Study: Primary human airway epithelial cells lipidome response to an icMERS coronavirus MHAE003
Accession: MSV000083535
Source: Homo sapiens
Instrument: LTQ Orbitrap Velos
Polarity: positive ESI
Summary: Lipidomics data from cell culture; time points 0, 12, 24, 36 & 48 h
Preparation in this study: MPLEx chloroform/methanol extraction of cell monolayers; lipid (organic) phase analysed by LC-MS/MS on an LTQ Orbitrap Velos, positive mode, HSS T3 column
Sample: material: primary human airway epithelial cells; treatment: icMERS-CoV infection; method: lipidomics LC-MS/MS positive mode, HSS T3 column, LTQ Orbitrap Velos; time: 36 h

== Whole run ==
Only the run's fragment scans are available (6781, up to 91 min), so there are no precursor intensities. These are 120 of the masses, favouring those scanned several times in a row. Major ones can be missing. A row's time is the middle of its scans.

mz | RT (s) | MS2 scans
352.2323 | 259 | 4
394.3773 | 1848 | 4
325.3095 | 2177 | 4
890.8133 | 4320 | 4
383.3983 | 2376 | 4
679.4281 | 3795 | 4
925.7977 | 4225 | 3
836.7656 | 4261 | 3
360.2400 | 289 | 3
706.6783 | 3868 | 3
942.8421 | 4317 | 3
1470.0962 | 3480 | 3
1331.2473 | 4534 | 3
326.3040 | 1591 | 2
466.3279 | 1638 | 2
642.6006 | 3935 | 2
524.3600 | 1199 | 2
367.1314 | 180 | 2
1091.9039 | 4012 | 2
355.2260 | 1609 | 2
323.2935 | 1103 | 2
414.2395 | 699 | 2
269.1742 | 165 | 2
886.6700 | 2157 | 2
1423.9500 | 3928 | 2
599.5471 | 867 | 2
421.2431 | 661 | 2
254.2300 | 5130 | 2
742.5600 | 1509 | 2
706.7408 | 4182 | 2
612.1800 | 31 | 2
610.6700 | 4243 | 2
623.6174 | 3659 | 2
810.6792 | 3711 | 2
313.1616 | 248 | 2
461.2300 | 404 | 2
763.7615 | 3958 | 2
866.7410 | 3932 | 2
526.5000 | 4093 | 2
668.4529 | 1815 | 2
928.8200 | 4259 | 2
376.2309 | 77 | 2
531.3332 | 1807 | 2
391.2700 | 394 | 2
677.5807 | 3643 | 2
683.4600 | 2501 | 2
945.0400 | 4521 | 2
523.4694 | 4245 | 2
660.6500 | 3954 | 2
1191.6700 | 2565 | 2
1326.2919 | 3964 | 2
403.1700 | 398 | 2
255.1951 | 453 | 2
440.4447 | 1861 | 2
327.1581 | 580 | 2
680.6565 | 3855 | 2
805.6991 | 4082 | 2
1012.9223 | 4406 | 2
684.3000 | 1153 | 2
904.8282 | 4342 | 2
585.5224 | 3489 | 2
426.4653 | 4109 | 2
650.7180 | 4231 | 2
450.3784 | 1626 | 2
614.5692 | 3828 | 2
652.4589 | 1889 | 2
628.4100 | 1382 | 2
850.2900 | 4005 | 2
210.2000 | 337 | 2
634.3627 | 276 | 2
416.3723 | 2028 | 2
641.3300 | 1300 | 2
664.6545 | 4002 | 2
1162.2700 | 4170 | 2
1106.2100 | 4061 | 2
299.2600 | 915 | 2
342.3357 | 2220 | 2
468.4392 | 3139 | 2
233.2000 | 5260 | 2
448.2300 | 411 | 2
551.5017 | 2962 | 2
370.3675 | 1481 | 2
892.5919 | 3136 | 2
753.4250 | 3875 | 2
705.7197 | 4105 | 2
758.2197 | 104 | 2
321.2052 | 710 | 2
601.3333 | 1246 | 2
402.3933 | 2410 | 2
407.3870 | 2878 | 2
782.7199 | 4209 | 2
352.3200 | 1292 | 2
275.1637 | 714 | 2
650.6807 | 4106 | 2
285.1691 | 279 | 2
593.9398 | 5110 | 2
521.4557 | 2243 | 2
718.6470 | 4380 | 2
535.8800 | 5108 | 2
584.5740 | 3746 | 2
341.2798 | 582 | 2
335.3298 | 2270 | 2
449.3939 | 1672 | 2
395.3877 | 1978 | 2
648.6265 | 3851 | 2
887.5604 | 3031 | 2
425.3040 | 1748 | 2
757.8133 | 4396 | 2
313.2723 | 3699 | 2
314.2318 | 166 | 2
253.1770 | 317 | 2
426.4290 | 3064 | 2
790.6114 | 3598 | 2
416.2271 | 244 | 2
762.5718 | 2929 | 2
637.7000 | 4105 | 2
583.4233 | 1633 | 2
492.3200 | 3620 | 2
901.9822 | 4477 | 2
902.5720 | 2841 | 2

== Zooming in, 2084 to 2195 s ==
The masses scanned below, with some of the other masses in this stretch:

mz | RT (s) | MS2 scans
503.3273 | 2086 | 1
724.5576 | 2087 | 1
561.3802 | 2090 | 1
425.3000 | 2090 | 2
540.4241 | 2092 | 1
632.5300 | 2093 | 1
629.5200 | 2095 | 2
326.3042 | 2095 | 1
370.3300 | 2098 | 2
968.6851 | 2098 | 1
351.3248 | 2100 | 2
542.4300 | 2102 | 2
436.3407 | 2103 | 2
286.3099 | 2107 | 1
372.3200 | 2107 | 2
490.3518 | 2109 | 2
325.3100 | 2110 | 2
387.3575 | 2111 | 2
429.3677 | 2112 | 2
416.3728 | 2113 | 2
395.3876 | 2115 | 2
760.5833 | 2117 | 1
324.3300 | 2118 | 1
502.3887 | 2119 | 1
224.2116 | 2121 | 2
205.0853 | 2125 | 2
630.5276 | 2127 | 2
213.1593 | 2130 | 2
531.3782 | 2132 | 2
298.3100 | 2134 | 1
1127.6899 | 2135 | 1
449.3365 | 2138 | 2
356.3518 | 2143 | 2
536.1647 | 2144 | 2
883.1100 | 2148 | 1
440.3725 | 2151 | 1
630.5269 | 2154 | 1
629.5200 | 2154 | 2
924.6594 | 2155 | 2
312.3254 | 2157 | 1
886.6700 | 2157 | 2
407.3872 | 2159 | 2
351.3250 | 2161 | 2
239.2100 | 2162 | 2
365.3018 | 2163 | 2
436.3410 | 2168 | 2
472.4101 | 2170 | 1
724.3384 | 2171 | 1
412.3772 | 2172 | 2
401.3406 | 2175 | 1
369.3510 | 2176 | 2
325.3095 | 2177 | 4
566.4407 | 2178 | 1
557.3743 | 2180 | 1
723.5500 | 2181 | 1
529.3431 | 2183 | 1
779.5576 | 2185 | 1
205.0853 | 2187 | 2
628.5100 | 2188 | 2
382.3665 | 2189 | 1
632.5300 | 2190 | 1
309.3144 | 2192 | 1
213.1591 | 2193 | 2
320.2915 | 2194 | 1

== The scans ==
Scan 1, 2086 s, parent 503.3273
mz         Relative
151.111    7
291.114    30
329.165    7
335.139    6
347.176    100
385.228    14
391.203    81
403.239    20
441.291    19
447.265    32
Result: C30H48O4P+; most likely C30H47O4P as [M+H]+. No structure assigned. (p = 0.96). Class: Benzene and substituted derivatives.
Fragment ions: 151.111 = C10H15O+; 291.114 = C16H20O3P+; 335.139 = C18H24O4P+ loss of C12H24; 347.176 = C20H28O3P+ loss of C10H20O; 391.203 = C22H32O4P+ loss of C8H16; 403.239 = C24H36O3P+ loss of C6H12O; 447.265 = C26H40O4P+ loss of C4H8
Structure candidates for C30H47O4P [M+H]+, most likely first: bis(2,4-ditert-butylphenyl) 2-hydroxyethyl phosphite, CC(C)(C)c1ccc(OP(OCCO)Oc2ccc(C(C)(C)C)cc2C(C)(C)C)c(C(C)(C)C)c1, p=0.42; something else, p=0.58

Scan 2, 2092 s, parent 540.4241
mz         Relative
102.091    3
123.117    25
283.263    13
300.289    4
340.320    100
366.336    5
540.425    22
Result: C31H58NO6+; most likely C31H57NO6 as [M+H]+. No structure assigned. (p = 0.92). Class: Fatty Acyls.
Fragment ions: 123.117 = C9H15+; 283.263 = C18H35O2+; 300.289 = C18H38NO2+; 340.320 = C21H42NO2+; 366.336 = C23H44NO2+ loss of C8H14O4; 540.425 = precursor
Structure candidates for C31H57NO6 [M+H]+, most likely first: CCCCCCCCCCCCCCCC(=O)OCCN1C(C)(C)CC(OC(=O)CCC(=O)O)CC1(C)C (in silico), p=0.22; something else, p=0.78

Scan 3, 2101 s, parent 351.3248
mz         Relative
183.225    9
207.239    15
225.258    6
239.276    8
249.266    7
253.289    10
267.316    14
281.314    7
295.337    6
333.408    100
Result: Ion formula C23H43O2+; adduct and structure open. A better scan would help confirm this. Much of the strong signal is not assigned to this ion.

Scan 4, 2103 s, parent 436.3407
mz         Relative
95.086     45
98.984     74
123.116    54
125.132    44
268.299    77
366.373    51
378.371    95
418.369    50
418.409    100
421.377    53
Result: Tentative composition C26H46NO4+.

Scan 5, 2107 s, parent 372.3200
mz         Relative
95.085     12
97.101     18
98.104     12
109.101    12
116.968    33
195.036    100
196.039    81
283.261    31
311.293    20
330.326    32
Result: By mass alone: 109.101 C8H13+, 97.101 C7H13+, 95.085 C7H11+. No formula scored well. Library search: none.

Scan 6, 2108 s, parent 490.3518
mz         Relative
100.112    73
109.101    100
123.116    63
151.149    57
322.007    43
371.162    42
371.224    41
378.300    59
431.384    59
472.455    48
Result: Tentative composition C29H48NO5+.

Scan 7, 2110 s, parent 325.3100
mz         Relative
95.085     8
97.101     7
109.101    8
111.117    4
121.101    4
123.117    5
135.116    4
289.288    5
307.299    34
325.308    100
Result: C21H41O2+; most likely C21H40O2 as [M+H]+. No structure assigned. (p = 0.94). Class: Fatty Acyls.
Fragment ions: 95.085 = C7H11+; 97.101 = C7H13+; 109.101 = C8H13+; 111.117 = C8H15+; 121.101 = C9H13+; 123.117 = C9H15+; 135.116 = C10H15+; 289.288 = C21H37+ loss of 2 H2O; 307.299 = C21H39O+ loss of H2O; 325.308 = precursor

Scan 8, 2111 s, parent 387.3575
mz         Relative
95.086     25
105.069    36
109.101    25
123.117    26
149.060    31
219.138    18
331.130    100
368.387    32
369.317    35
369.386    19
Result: By mass alone: 123.117 C9H15+, 109.101 C8H13+, 105.069 C8H9+, 95.086 C7H11+. No formula scored well. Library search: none.

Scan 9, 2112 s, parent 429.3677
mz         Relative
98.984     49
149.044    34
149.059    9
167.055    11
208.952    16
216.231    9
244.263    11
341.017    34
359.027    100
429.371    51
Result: Likely siloxane background ion. (p = 0.95)

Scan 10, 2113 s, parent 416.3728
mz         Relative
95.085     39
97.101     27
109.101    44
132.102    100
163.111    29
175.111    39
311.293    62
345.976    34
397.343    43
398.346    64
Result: Tentative composition C24H50NO4+. A better scan would help confirm this. (p = 0.70).
Fragment ions: 95.085 = C7H11+; 97.101 = C7H13+; 109.101 = C8H13+; 163.111 = C11H15O+; 175.111 = C12H15O+; 311.293 = C20H39O2+ loss of C4H11NO2

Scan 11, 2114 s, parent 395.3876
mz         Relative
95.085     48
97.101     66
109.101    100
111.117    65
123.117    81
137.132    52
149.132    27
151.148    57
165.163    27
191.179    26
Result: C26H51O2+; most likely C26H50O2 as [M+H]+. No structure assigned. (p = 0.81).
Fragment ions: 95.085 = C7H11+; 97.101 = C7H13+; 109.101 = C8H13+; 111.117 = C8H15+; 123.117 = C9H15+; 137.132 = C10H17+; 149.132 = C11H17+; 151.148 = C11H19+; 165.163 = C12H21+; 191.179 = C14H23+

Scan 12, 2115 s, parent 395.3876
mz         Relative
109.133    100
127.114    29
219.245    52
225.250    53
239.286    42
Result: Ion formula C26H51O2+; adduct and structure open. A better scan would help confirm this. Much of the strong signal is not assigned to this ion.

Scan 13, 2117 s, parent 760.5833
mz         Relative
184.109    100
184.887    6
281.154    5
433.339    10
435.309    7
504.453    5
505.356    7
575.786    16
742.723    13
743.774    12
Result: Ion formula C42H83NO8P+; adduct and structure open. (p = 0.91). Class: Glycerophospholipids.
Fragment ions: 184.109 = C6H19NO3P+; 281.154 = C19H21O2+; 504.453 = C29H63NO3P+

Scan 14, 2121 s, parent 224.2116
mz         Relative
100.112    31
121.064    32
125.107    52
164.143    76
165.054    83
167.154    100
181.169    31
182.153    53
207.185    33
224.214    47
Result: C13H26N3+; most likely C13H25N3 as [M+H]+. No structure assigned. A better scan would help confirm this. (p = 0.81).
Fragment ions: 100.112 = C6H14N+ loss of C7H12N2; 125.107 = C7H13N2+ loss of C6H13N; 164.143 = C11H18N+ loss of C2H8N2; 167.154 = C10H19N2+ loss of C3H7N; 181.169 = C11H21N2+ loss of C2H5N; 207.185 = C13H23N2+ loss of NH3; 224.214 = precursor

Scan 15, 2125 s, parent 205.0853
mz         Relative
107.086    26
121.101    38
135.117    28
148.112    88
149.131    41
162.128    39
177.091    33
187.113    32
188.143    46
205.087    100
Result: Tentative composition C12H13O3+. This spectrum alone may not be enough to confirm it.

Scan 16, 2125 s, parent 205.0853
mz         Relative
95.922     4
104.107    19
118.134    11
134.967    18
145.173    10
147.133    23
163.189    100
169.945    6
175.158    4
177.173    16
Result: No formula scored well. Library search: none.

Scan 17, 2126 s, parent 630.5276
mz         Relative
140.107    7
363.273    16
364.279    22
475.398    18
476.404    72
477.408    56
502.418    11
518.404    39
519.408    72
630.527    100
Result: Likely inorganic or metal-containing ion. A better scan would help confirm this. (p = 0.72)

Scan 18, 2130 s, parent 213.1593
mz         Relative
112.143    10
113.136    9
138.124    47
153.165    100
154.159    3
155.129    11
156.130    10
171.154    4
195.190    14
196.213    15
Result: Ion formula C11H21N2O2+; adduct and structure open. A better scan would help confirm this.

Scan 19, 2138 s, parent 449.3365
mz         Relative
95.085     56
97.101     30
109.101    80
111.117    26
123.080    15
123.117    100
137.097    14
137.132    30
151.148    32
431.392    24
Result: Candidate ion formulas, none certain: C26H45N2O4+ 0.53. The first would be C26H44N2O4 as [M+H]+. Assuming C26H45N2O4+: assigned product ions: 151.148 C11H19+, 137.132 C10H17+, 137.097 C9H13O+, 123.117 C9H15+, 123.080 C8H11O+, 111.117 C8H15+, 109.101 C8H13+, 97.101 C7H13+, 95.085 C7H11+. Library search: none.

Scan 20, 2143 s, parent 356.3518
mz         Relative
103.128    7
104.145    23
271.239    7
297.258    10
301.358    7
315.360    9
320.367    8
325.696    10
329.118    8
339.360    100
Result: Tentative composition C22H46NO2+. Much of the strong signal is not assigned to this ion.

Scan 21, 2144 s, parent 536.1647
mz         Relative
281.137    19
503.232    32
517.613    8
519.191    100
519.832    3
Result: Likely siloxane background ion. A better scan would help confirm this. (p = 0.93)

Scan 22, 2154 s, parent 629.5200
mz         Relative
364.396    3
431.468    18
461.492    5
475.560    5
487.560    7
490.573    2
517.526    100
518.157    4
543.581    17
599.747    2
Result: Likely inorganic or metal-containing ion. A better scan would help confirm this. (p = 0.78)

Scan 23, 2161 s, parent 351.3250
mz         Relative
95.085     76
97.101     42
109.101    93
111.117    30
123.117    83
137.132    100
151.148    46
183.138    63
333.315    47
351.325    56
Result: Ion formula C23H43O2+; adduct and structure open. (p = 0.98).
Fragment ions: 95.085 = C7H11+; 97.101 = C7H13+; 109.101 = C8H13+; 111.117 = C8H15+; 123.117 = C9H15+; 137.132 = C10H17+; 151.148 = C11H19+; 183.138 = C11H19O2+ loss of C12H24; 333.315 = C23H41O+ loss of H2O; 351.325 = precursor

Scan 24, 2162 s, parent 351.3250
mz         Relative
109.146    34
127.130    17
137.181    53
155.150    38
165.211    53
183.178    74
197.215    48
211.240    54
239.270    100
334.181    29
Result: Ion formula C23H43O2+; adduct and structure open. A better scan would help confirm this. Much of the strong signal is not assigned to this ion.

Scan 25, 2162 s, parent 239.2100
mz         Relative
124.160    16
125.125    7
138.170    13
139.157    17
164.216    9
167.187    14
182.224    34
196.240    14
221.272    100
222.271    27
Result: Ion formula C14H27N2O+; adduct and structure open. A better scan would help confirm this. Much of the strong signal is not assigned to this ion.

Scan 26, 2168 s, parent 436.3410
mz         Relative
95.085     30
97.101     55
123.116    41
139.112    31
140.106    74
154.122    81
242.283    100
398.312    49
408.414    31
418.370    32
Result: Tentative composition C26H46NO4+. (p = 0.89).
Fragment ions: 95.085 = C7H11+; 97.101 = C7H13+; 123.116 = C9H15+; 139.112 = C9H15O+; 140.106 = C8H14NO+; 154.122 = C9H16NO+; 242.283 = C16H36N+ loss of C10H10O4

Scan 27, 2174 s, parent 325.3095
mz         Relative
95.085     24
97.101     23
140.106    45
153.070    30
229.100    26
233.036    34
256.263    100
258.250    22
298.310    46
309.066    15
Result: Tentative composition C21H41O2+. This ion alone may not settle the call.

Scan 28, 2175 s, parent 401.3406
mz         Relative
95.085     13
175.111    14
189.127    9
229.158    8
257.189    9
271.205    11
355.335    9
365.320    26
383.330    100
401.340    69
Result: Ion formula C27H45O2+; adduct and structure open. (p = 1.00). Class: Steroids and steroid derivatives.
Fragment ions: 95.085 = C7H11+; 175.111 = C12H15O+; 189.127 = C13H17O+; 229.158 = C16H21O+ loss of C11H24O; 257.189 = C18H25O+ loss of C9H20O; 271.205 = C19H27O+ loss of C8H18O; 355.335 = C26H43+ loss of CH2O2; 365.320 = C27H41+ loss of 2 H2O; 383.330 = C27H43O+ loss of H2O; 401.340 = precursor

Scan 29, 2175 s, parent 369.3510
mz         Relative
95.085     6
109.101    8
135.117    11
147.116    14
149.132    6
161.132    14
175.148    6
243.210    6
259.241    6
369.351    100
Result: Ion formula C27H45+; adduct and structure open. (p = 1.00). Class: Steroids and steroid derivatives.
Fragment ions: 95.085 = C7H11+; 109.101 = C8H13+; 135.117 = C10H15+; 147.116 = C11H15+; 149.132 = C11H17+; 161.132 = C12H17+; 175.148 = C13H19+ loss of C14H26; 243.210 = C18H27+ loss of C9H18; 259.241 = C19H31+ loss of C8H14; 369.351 = precursor

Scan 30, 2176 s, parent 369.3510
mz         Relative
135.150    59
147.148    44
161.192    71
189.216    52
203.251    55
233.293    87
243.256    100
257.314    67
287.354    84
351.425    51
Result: Ion formula C27H45+; adduct and structure open. A better scan would help confirm this. Much of the strong signal is not assigned to this ion.

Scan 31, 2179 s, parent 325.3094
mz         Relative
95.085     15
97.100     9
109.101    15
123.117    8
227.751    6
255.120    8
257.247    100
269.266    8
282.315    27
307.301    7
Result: Tentative composition C21H41O2+. (p = 0.67).
Fragment ions: 95.085 = C7H11+; 97.100 = C7H13+; 109.101 = C8H13+; 123.117 = C9H15+; 257.247 = C16H33O2+ loss of C5H8; 307.301 = C21H39O+ loss of H2O

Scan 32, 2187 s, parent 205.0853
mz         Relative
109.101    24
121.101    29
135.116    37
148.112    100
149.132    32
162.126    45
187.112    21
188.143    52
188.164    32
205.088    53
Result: Tentative composition C12H13O3+. A better scan would help confirm this.

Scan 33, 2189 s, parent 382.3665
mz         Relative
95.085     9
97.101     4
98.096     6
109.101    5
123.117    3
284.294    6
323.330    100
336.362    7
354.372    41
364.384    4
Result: C24H48NO2+; most likely C24H47NO2 as [M+H]+. No structure assigned. (p = 0.91).
Fragment ions: 95.085 = C7H11+; 97.101 = C7H13+; 98.096 = C6H12N+; 109.101 = C8H13+; 284.294 = C18H38NO+ loss of C6H10O; 323.330 = C22H43O+ loss of C2H5NO; 336.362 = C23H46N+ loss of CH2O2; 354.372 = C23H48NO+ loss of CO

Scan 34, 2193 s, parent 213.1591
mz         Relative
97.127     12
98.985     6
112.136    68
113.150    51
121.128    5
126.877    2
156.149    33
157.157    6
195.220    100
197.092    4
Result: Tentative composition C11H21N2O2+. Much of the strong signal is not assigned to this ion.

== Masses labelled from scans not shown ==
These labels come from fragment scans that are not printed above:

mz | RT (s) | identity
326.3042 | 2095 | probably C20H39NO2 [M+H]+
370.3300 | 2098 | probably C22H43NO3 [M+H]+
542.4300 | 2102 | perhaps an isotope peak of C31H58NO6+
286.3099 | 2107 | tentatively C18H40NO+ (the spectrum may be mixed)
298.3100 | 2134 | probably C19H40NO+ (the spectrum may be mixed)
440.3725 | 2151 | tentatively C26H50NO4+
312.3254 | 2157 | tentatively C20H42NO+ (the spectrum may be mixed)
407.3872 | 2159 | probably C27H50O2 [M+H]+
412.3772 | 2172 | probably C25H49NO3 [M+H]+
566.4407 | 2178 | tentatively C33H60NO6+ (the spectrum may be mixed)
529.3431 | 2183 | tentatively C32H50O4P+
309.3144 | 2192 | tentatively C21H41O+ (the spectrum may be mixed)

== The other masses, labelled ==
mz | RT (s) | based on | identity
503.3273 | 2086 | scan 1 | probably C30H47O4P [M+H]+
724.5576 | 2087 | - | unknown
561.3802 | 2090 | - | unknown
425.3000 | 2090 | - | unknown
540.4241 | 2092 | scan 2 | probably C31H57NO6 [M+H]+
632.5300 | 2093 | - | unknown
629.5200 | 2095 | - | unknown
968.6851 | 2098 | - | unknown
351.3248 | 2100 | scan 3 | probably C23H43O2+ (the spectrum may be mixed)
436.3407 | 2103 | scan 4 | tentatively C26H46NO4+
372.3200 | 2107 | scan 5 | unknown
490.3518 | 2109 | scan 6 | tentatively C29H48NO5+
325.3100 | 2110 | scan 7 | probably C21H40O2 [M+H]+
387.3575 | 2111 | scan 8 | unknown
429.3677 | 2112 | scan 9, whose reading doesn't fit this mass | unknown
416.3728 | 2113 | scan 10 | tentatively C24H50NO4+
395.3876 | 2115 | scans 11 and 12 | probably C26H50O2 [M+H]+
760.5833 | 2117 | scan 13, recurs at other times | C42H83NO8P+ (perhaps background, or a peak's tail)
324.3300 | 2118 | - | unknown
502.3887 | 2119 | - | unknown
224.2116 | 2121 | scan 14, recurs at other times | probably C13H25N3 [M+H]+ (perhaps background, or a peak's tail)
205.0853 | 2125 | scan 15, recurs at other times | tentatively C12H13O3+ (perhaps background, or a peak's tail)
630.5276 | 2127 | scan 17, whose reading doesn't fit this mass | unknown
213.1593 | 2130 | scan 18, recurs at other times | probably C11H21N2O2+ (perhaps background, or a peak's tail)
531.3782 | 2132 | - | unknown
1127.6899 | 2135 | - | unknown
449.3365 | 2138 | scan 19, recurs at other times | unknown (perhaps background, or a peak's tail)
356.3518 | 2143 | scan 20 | tentatively C22H46NO2+ (the spectrum may be mixed)
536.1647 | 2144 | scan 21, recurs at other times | probably a siloxane background ion (perhaps background, or a peak's tail)
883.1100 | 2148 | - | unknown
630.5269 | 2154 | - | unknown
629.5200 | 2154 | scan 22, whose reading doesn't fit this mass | unknown
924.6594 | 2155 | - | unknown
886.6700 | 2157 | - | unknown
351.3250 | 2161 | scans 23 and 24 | C23H43O2+
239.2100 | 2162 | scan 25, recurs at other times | probably C14H27N2O+ (the spectrum may be mixed) (perhaps background, or a peak's tail)
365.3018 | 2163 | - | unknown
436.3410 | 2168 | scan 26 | tentatively C26H46NO4+
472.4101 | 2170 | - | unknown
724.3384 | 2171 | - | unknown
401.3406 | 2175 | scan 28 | C27H45O2+
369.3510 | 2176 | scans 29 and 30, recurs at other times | C27H45+ (perhaps background, or a peak's tail)
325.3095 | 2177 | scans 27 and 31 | tentatively C21H41O2+
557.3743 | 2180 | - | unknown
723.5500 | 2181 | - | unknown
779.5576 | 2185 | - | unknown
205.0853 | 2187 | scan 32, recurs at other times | tentatively C12H13O3+ (perhaps background, or a peak's tail)
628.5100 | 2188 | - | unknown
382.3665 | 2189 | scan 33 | probably C24H47NO2 [M+H]+
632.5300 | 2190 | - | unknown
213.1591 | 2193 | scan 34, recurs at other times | tentatively C11H21N2O2+ (the spectrum may be mixed) (perhaps background, or a peak's tail)
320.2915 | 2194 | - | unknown